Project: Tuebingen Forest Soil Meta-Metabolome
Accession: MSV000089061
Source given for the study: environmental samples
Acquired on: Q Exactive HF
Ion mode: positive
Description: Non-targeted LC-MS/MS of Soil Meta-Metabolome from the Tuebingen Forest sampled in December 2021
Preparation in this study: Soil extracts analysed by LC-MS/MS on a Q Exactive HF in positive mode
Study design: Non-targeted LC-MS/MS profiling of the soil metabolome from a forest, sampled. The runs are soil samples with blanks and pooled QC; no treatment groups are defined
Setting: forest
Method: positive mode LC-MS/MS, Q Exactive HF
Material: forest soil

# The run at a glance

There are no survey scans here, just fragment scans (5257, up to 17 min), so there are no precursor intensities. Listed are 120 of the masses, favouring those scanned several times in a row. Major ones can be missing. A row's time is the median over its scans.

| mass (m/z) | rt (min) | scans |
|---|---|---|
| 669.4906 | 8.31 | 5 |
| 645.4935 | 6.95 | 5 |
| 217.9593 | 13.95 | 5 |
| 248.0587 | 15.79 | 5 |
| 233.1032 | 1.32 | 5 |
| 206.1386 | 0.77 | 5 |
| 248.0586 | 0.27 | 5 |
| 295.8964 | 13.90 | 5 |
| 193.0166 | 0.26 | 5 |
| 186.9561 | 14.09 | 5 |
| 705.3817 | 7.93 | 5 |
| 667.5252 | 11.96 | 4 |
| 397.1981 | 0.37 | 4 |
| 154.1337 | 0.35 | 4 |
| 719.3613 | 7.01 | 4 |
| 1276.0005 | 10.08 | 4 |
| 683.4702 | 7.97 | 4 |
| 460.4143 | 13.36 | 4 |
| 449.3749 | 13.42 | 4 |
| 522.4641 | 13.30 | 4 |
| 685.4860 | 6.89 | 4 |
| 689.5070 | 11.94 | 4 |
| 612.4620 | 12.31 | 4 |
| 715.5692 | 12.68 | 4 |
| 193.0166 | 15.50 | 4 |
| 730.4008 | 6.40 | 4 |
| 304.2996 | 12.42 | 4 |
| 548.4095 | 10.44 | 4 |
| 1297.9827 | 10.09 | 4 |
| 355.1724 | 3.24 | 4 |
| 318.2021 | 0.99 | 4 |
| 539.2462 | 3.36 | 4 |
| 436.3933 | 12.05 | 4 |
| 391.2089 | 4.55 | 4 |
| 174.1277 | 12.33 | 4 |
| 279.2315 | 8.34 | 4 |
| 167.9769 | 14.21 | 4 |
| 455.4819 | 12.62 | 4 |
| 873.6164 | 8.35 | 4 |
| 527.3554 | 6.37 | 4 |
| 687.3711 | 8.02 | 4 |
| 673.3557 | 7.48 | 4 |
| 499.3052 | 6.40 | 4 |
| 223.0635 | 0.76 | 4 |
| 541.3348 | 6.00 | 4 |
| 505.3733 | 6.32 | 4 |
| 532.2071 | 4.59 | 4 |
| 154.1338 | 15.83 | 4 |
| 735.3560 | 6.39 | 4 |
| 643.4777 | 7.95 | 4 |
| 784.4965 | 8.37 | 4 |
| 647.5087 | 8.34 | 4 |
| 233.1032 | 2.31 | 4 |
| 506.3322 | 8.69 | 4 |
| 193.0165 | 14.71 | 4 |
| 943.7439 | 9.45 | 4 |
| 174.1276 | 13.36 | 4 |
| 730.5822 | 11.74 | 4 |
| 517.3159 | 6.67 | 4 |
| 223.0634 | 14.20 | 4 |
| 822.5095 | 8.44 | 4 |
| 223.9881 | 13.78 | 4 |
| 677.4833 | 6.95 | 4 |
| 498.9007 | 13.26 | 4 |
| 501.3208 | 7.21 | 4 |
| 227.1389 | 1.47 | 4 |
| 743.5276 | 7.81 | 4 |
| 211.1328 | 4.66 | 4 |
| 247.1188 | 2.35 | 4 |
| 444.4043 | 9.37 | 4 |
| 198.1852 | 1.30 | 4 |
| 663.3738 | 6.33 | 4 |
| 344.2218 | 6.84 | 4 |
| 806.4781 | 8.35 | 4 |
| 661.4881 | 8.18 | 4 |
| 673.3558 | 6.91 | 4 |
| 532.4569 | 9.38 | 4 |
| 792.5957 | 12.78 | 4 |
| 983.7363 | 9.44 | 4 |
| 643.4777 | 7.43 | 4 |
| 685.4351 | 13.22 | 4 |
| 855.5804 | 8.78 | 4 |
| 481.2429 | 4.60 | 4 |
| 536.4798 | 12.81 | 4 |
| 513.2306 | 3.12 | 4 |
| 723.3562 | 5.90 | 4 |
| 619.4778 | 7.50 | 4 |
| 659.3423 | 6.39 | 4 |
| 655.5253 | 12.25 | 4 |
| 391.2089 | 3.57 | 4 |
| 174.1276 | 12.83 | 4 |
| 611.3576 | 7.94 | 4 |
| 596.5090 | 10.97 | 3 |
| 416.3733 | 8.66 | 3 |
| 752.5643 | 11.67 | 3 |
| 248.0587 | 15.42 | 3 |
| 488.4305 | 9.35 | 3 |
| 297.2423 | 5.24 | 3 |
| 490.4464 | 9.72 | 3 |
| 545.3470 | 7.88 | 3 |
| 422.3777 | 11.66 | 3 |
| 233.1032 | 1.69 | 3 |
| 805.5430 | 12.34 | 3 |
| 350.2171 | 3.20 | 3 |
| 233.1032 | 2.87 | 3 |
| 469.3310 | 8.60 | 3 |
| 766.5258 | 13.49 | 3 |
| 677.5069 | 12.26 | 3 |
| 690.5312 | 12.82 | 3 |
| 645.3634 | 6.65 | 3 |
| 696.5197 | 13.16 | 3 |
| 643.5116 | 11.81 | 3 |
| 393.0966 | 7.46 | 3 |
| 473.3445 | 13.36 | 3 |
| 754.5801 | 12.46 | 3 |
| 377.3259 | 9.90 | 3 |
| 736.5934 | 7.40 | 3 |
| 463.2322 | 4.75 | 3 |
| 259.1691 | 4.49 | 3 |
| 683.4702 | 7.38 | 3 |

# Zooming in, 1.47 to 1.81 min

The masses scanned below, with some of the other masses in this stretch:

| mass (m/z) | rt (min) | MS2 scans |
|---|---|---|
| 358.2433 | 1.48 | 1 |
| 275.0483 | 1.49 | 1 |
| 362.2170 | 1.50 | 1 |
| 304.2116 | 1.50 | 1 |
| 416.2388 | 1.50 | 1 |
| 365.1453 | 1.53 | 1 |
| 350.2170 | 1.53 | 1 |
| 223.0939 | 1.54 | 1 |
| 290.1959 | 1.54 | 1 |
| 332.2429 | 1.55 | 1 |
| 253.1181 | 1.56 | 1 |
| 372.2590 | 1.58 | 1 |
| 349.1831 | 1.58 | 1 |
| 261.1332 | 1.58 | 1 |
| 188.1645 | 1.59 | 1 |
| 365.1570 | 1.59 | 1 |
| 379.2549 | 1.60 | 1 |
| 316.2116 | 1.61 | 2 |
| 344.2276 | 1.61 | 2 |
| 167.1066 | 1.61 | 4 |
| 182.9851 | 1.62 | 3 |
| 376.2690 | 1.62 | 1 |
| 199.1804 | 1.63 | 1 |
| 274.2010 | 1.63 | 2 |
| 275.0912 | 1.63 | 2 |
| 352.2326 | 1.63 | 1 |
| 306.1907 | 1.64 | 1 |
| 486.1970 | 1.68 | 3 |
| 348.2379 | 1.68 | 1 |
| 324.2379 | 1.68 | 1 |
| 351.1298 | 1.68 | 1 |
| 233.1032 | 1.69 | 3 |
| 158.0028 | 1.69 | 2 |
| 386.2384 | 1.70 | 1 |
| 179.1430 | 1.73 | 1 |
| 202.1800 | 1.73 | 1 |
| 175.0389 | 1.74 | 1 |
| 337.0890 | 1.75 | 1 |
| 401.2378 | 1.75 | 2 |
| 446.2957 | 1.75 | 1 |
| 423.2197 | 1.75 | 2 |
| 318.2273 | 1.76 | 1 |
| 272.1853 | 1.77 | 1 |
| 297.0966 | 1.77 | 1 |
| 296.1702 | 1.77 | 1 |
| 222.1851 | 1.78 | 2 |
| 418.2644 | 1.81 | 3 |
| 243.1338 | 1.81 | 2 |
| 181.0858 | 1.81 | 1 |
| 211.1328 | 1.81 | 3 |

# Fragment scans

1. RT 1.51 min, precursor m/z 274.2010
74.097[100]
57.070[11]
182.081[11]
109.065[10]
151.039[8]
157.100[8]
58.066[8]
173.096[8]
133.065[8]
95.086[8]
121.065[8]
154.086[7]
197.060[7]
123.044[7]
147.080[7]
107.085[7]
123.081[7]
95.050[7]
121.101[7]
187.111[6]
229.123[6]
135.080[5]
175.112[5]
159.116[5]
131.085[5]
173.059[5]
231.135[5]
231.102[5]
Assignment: Likely formula C14H27NO4 ([M+H]+, ion C14H28NO4+). Confidence 0.80.
Peak assignments: 175.112 C12H15O+; 157.100 C12H13+; 147.080 C10H11O+; 135.080 C9H11O+; 133.065 C9H9O+; 123.081 C8H11O+; 123.044 C7H7O2+; 121.065 C8H9O+; 109.065 C7H9O+; 107.085 C8H11+; 95.086 C7H11+; 95.050 C6H7O+; 74.097 C4H12N+; 58.066 C3H8N+; 57.070 C4H9+

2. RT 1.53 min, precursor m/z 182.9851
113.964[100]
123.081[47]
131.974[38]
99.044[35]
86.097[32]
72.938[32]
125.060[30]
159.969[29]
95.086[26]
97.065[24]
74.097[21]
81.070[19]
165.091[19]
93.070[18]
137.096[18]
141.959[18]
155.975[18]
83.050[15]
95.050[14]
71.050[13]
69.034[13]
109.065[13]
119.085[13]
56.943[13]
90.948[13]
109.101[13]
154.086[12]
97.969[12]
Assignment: Reads as inorganic or metal-containing ion. This scan alone may not settle the call. Confidence 0.78.

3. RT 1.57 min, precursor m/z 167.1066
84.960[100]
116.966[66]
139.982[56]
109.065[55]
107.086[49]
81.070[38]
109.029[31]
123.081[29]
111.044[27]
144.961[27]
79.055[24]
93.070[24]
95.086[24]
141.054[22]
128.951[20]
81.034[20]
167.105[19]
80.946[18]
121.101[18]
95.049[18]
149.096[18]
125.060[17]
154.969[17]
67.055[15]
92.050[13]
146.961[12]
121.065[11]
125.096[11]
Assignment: Precursor loses H2O to 149.096, C3H6 to 125.060, C4H8 to 111.044, C2H4O2 to 107.086. By mass alone: 149.096 C10H13O+, 125.096 C8H13O+, 125.060 C7H9O2+, 123.081 C8H11O+, 121.065 C8H9O+, 111.044 C6H7O2+, 109.065 C7H9O+, 109.029 C6H5O2+, 107.086 C8H11+, 95.086 C7H11+, 95.049 C6H7O+, 93.070 C7H9+, 92.050 C6H6N+, 81.070 C6H9+, 79.055 C6H7+. No formula scored well. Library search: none.

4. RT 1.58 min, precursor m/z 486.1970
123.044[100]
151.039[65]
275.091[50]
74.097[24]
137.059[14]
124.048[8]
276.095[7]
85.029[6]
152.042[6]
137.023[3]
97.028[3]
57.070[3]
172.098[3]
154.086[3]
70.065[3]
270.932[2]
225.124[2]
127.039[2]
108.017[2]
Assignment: By mass alone: 123.044 C7H7O2+, 85.029 C4H5O2+, 74.097 C4H12N+. No formula scored well. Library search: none.

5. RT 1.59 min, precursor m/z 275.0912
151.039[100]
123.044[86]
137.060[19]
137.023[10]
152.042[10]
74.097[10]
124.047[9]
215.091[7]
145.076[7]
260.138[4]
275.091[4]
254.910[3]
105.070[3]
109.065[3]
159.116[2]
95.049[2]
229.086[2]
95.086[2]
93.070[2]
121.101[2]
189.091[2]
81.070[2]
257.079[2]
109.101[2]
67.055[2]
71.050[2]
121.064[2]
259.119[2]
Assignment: Ion formula C15H15O5+; adduct and structure open. Confidence 1.00.
Peak assignments: 275.091 C15H15O5+ precursor; 151.039 C8H7O3+; 137.060 C8H9O2+; 137.023 C7H5O3+; 123.044 C7H7O2+

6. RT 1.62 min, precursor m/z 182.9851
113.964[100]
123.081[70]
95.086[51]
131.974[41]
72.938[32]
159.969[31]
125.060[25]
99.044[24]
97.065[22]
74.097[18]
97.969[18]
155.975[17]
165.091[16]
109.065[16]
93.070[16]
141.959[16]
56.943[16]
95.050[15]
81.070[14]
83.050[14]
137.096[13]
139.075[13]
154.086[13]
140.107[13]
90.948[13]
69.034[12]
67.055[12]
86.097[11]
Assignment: Reads as inorganic or metal-containing ion. This scan alone may not settle the call. Confidence 0.78.

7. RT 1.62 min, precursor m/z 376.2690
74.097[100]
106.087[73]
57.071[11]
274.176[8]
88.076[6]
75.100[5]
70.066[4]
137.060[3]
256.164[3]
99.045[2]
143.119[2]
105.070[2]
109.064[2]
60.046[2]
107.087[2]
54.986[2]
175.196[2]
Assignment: Ion formula probably C19H38NO6+. Confidence 0.81.
Peak assignments: 106.087 C4H12NO2+; 88.076 C4H10NO+; 74.097 C4H12N+; 70.066 C4H8N+; 57.071 C4H9+

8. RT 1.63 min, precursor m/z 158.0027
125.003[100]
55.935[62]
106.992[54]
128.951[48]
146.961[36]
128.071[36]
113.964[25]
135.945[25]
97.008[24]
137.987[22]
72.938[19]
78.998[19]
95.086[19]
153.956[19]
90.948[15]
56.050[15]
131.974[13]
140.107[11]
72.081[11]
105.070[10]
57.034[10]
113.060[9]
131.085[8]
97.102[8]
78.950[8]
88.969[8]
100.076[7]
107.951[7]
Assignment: No formula scored well. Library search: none.

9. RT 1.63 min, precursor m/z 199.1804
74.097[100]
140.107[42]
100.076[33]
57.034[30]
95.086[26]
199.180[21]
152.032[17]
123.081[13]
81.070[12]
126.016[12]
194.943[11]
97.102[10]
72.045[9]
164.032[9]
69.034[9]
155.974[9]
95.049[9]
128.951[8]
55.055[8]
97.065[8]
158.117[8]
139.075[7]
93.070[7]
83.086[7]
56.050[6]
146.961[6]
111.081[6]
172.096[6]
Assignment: Likely formula C11H22N2O ([M+H]+, ion C11H23N2O+). This scan alone may not settle the call. Confidence 0.91.
Peak assignments: 199.180 C11H23N2O+ precursor; 140.107 C8H14NO+ (loss of C3H9N); 111.081 C7H11O+ (loss of C4H12N2); 100.076 C5H10NO+ (loss of C6H13N); 97.102 C7H13+; 97.065 C6H9O+; 95.086 C7H11+; 95.049 C6H7O+; 93.070 C7H9+; 83.086 C6H11+; 81.070 C6H9+; 74.097 C4H12N+; 72.045 C3H6NO+; 69.034 C4H5O+; 57.034 C3H5O+; 56.050 C3H6N+; 55.055 C4H7+
Candidates for C11H22N2O [M+H]+, with the chance of each: 3-cyclohexyl-1,1-diethylurea, CCN(CC)C(=O)NC1CCCCC1: 41%; none of these: 59%

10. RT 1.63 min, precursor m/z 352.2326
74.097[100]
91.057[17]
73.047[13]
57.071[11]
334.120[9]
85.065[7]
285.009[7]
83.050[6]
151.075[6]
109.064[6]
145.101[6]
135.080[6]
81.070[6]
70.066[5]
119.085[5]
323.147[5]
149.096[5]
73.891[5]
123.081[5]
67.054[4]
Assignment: Ion formula probably C16H34NO7+. This ion alone may not settle the call. Confidence 0.85.
Peak assignments: 151.075 C9H11O2+; 149.096 C10H13O+; 135.080 C9H11O+; 123.081 C8H11O+; 119.085 C9H11+; 109.064 C7H9O+; 85.065 C5H9O+; 83.050 C5H7O+; 81.070 C6H9+; 74.097 C4H12N+; 70.066 C4H8N+; 67.054 C5H7+; 57.071 C4H9+

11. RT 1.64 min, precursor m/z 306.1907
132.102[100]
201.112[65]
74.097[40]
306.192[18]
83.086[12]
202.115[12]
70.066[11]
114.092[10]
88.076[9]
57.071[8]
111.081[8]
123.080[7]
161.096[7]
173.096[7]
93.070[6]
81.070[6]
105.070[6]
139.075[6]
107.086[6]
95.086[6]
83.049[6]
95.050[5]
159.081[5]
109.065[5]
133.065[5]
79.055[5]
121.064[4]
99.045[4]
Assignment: Ion formula probably C14H28NO6+. This spectrum alone may not be enough to confirm it. Confidence 0.65.
Peak assignments: 306.192 C14H28NO6+ precursor; 201.112 C10H17O4+; 173.096 C12H13O+; 161.096 C11H13O+; 159.081 C11H11O+; 139.075 C8H11O2+; 133.065 C9H9O+; 132.102 C6H14NO2+; 123.080 C8H11O+; 121.064 C8H9O+; 114.092 C6H12NO+; 111.081 C7H11O+; 109.065 C7H9O+; 107.086 C8H11+; 105.070 C8H9+; 99.045 C5H7O2+; 95.086 C7H11+; 95.050 C6H7O+; 93.070 C7H9+; 88.076 C4H10NO+; 83.086 C6H11+; 83.049 C5H7O+; 81.070 C6H9+; 79.055 C6H7+; 74.097 C4H12N+; 70.066 C4H8N+; 57.071 C4H9+

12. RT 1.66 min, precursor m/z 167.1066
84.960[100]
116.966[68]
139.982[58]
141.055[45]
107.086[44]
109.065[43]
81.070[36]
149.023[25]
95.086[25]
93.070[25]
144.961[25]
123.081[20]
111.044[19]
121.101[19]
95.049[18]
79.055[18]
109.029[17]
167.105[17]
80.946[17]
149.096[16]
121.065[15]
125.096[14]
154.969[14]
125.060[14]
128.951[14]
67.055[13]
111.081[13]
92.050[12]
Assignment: Likely formula C10H14O2 ([M+H]+, ion C10H15O2+). Confidence 0.93.
Peak assignments: 167.105 C10H15O2+ precursor; 149.096 C10H13O+ (loss of H2O); 125.096 C8H13O+ (loss of C2H2O); 125.060 C7H9O2+ (loss of C3H6); 123.081 C8H11O+ (loss of C2H4O); 121.065 C8H9O+ (loss of C2H6O); 111.081 C7H11O+ (loss of C3H4O); 111.044 C6H7O2+ (loss of C4H8); 109.065 C7H9O+ (loss of C3H6O); 109.029 C6H5O2+ (loss of C4H10); 107.086 C8H11+ (loss of C2H4O2); 95.086 C7H11+ (loss of C3H4O2); 95.049 C6H7O+ (loss of C4H8O); 93.070 C7H9+ (loss of C3H6O2); 81.070 C6H9+ (loss of C4H6O2); 79.055 C6H7+ (loss of C4H8O2); 67.055 C5H7+

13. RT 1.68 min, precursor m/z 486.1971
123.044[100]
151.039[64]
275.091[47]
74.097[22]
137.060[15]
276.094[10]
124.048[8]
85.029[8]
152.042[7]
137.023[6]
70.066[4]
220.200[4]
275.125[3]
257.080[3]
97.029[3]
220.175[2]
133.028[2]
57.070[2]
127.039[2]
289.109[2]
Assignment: By mass alone: 123.044 C7H7O2+, 74.097 C4H12N+. No formula scored well. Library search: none.

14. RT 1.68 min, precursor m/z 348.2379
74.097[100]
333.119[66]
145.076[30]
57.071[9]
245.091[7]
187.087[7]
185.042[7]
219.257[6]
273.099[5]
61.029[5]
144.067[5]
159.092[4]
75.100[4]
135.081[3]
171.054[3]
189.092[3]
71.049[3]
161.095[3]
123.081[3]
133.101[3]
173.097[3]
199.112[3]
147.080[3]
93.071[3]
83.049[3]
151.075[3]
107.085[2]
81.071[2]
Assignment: By mass alone: 145.076 C9H9N2+, 74.097 C4H12N+. No formula scored well. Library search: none.

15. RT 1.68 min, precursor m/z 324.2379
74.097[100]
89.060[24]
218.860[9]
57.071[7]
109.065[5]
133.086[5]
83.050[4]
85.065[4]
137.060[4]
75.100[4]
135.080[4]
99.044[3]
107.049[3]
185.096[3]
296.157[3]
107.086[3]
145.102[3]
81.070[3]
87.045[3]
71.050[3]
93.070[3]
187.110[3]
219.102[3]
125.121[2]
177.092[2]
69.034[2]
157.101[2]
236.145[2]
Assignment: Ion formula probably C15H34NO6+. Confidence 0.69.
Peak assignments: 109.065 C7H9O+; 89.060 C4H9O2+; 74.097 C4H12N+; 57.071 C4H9+

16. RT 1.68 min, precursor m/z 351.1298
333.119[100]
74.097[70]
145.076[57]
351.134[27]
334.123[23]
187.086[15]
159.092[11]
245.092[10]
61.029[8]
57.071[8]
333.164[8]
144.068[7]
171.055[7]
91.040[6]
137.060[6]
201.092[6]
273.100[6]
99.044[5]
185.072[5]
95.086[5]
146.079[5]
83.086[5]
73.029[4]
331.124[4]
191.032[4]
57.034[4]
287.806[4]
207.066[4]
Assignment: Precursor loses H2O to 333.119. By mass alone: 159.092 C10H11N2+, 145.076 C9H9N2+, 137.060 C8H9O2+, 99.044 C5H7O2+, 95.086 C7H11+. No formula scored well. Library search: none.

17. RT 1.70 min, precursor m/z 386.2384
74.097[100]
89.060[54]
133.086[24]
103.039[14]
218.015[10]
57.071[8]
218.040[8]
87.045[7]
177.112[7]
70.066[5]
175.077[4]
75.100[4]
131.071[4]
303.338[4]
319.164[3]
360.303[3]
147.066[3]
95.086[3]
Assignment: Ion formula probably C16H36NO9+. Confidence 0.84.
Peak assignments: 177.112 C8H17O4+; 131.071 C6H11O3+; 103.039 C4H7O3+; 89.060 C4H9O2+; 87.045 C4H7O2+; 57.071 C4H9+

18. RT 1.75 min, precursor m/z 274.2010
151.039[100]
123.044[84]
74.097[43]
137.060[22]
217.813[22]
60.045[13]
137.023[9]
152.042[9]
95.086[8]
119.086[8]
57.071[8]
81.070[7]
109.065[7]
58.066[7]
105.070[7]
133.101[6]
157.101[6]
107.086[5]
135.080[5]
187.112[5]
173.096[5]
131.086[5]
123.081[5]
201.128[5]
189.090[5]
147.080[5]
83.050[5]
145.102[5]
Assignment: Likely formula C14H27NO4 ([M+H]+, ion C14H28NO4+). This scan alone may not settle the call. Confidence 0.73.
Peak assignments: 157.101 C12H13+; 147.080 C10H11O+; 137.060 C8H9O2+; 135.080 C9H11O+; 123.081 C8H11O+; 123.044 C7H7O2+; 119.086 C9H11+; 109.065 C7H9O+; 107.086 C8H11+; 105.070 C8H9+; 95.086 C7H11+; 83.050 C5H7O+; 81.070 C6H9+; 74.097 C4H12N+; 60.045 C2H6NO+; 58.066 C3H8N+; 57.071 C4H9+

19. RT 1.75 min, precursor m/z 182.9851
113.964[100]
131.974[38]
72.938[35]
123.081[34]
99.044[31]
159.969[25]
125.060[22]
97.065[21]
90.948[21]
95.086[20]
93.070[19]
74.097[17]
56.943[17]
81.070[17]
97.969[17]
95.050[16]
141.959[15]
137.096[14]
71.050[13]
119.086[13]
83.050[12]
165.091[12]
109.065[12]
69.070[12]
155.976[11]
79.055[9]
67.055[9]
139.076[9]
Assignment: Probably not a sample metabolite as such: iron adduct ion, FeC5H7N2O2+. This scan alone may not settle the call. Confidence 0.92.

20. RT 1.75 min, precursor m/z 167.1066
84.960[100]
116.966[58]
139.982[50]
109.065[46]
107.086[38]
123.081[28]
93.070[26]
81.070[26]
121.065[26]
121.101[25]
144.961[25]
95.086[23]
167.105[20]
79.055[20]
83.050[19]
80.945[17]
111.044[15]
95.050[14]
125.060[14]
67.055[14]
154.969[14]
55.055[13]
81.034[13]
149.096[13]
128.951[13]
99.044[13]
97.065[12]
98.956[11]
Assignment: Likely formula C10H14O2 ([M+H]+, ion C10H15O2+). Confidence 0.95.
Peak assignments: 167.105 C10H15O2+ precursor; 149.096 C10H13O+ (loss of H2O); 125.060 C7H9O2+ (loss of C3H6); 123.081 C8H11O+ (loss of C2H4O); 121.065 C8H9O+ (loss of C2H6O); 111.044 C6H7O2+ (loss of C4H8); 109.065 C7H9O+ (loss of C3H6O); 107.086 C8H11+ (loss of C2H4O2); 99.044 C5H7O2+ (loss of C5H8); 97.065 C6H9O+ (loss of C4H6O); 95.086 C7H11+ (loss of C3H4O2); 95.050 C6H7O+ (loss of C4H8O); 93.070 C7H9+ (loss of C3H6O2); 83.050 C5H7O+ (loss of C5H8O); 81.070 C6H9+ (loss of C4H6O2); 81.034 C5H5O+ (loss of C5H10O); 79.055 C6H7+ (loss of C4H8O2); 67.055 C5H7+; 55.055 C4H7+

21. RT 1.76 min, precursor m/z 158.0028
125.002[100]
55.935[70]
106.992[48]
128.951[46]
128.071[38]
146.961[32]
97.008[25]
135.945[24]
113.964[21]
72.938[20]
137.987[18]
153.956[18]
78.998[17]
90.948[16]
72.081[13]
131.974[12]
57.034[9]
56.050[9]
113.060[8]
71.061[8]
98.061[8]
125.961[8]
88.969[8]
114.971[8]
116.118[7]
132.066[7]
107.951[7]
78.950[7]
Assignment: No formula scored well. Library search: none.

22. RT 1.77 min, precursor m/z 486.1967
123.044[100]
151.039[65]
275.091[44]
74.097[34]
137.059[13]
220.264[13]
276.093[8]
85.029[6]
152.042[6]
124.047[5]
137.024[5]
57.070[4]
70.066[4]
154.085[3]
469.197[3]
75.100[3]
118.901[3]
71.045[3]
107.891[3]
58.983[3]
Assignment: Tentative formulas, best first: C22H32NO11+ 0.66. If C22H32NO11+: assigned ions: 275.091 C15H15O5+, 151.039 C8H7O3+, 137.059 C8H9O2+, 137.024 C7H5O3+, 123.044 C7H7O2+, 85.029 C4H5O2+, 57.070 C4H9+. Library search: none.

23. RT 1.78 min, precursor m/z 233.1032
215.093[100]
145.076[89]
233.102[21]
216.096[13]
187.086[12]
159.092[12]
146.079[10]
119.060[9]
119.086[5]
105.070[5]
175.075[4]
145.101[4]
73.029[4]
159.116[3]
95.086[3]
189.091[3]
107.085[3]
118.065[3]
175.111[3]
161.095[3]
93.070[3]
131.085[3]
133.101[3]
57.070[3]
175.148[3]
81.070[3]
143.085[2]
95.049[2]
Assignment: Likely formula C11H12N4O2 ([M+H]+, ion C11H13N4O2+). Confidence 0.94.
Peak assignments: 233.102 C11H13N4O2+ precursor; 215.093 C11H11N4O+ (loss of H2O); 159.092 C10H11N2+ (loss of CH2N2O2); 145.076 C9H9N2+ (loss of C2H4N2O2); 119.086 C9H11+; 119.060 C7H7N2+; 105.070 C8H9+
Candidates for C11H12N4O2 [M+H]+, with the chance of each: 3-[1-(4-aminophenyl)triazol-4-yl]propanoic acid, Nc1ccc(-n2cc(CCC(=O)O)nn2)cc1: 18%; none of these: 82%

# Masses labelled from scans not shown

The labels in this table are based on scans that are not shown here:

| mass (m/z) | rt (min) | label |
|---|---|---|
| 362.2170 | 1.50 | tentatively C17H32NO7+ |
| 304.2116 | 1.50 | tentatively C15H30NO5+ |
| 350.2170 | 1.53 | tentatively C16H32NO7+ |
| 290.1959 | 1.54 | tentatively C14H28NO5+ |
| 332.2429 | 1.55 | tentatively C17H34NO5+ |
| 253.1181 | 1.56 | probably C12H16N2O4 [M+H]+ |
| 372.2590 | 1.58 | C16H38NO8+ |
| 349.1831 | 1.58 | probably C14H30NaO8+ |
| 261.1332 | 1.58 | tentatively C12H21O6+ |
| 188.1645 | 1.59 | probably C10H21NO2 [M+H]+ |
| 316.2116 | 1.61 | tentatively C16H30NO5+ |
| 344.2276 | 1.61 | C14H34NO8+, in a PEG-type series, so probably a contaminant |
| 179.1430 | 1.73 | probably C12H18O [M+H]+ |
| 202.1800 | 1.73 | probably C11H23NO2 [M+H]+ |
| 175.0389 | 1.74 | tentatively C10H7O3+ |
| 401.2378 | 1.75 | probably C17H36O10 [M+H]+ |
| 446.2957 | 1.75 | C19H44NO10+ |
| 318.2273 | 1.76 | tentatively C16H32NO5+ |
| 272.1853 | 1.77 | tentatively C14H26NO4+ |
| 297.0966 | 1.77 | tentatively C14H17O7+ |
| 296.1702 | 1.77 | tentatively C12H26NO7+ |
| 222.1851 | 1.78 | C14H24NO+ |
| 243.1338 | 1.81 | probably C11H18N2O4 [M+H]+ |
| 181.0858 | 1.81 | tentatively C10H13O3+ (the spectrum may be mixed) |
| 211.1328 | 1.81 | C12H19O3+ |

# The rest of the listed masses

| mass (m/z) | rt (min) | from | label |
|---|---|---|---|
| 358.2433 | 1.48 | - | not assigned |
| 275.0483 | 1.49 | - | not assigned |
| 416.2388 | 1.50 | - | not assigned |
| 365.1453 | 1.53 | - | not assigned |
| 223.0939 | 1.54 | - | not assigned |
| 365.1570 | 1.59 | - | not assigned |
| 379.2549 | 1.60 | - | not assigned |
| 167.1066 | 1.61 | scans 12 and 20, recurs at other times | probably C10H14O2 [M+H]+ (perhaps background, or a peak's tail) |
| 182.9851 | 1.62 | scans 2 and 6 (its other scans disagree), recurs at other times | probably an inorganic or metal-containing ion (perhaps background, or a peak's tail) |
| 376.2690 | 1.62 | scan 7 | tentatively C19H38NO6+ |
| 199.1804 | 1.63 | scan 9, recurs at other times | probably C11H22N2O [M+H]+ (perhaps background, or a peak's tail) |
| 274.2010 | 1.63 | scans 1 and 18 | probably C14H27NO4 [M+H]+ |
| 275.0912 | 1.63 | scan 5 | C15H15O5+ |
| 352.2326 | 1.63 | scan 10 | tentatively C16H34NO7+ |
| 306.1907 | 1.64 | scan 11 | tentatively C14H28NO6+ |
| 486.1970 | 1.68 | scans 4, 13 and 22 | not assigned |
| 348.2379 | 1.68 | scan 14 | not assigned |
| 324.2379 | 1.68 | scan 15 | tentatively C15H34NO6+ |
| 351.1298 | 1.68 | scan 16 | not assigned |
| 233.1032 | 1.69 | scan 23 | probably C11H12N4O2 [M+H]+ |
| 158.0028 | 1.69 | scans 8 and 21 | not assigned |
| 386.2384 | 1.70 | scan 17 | tentatively C16H36NO9+ |
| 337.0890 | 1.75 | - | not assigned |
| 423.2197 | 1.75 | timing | probably [M+Na]+ of the molecule that gives 401.2378 (C17H36O10) |
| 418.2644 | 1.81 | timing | probably [M+NH4]+ of the molecule that gives 401.2378 (C17H36O10) |

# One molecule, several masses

- At 1.75 min, 3 masses probably come from one molecule, C17H36O10: 401.2378 [M+H]+, 423.2197 [M+Na]+ and 418.2644 [M+NH4]+.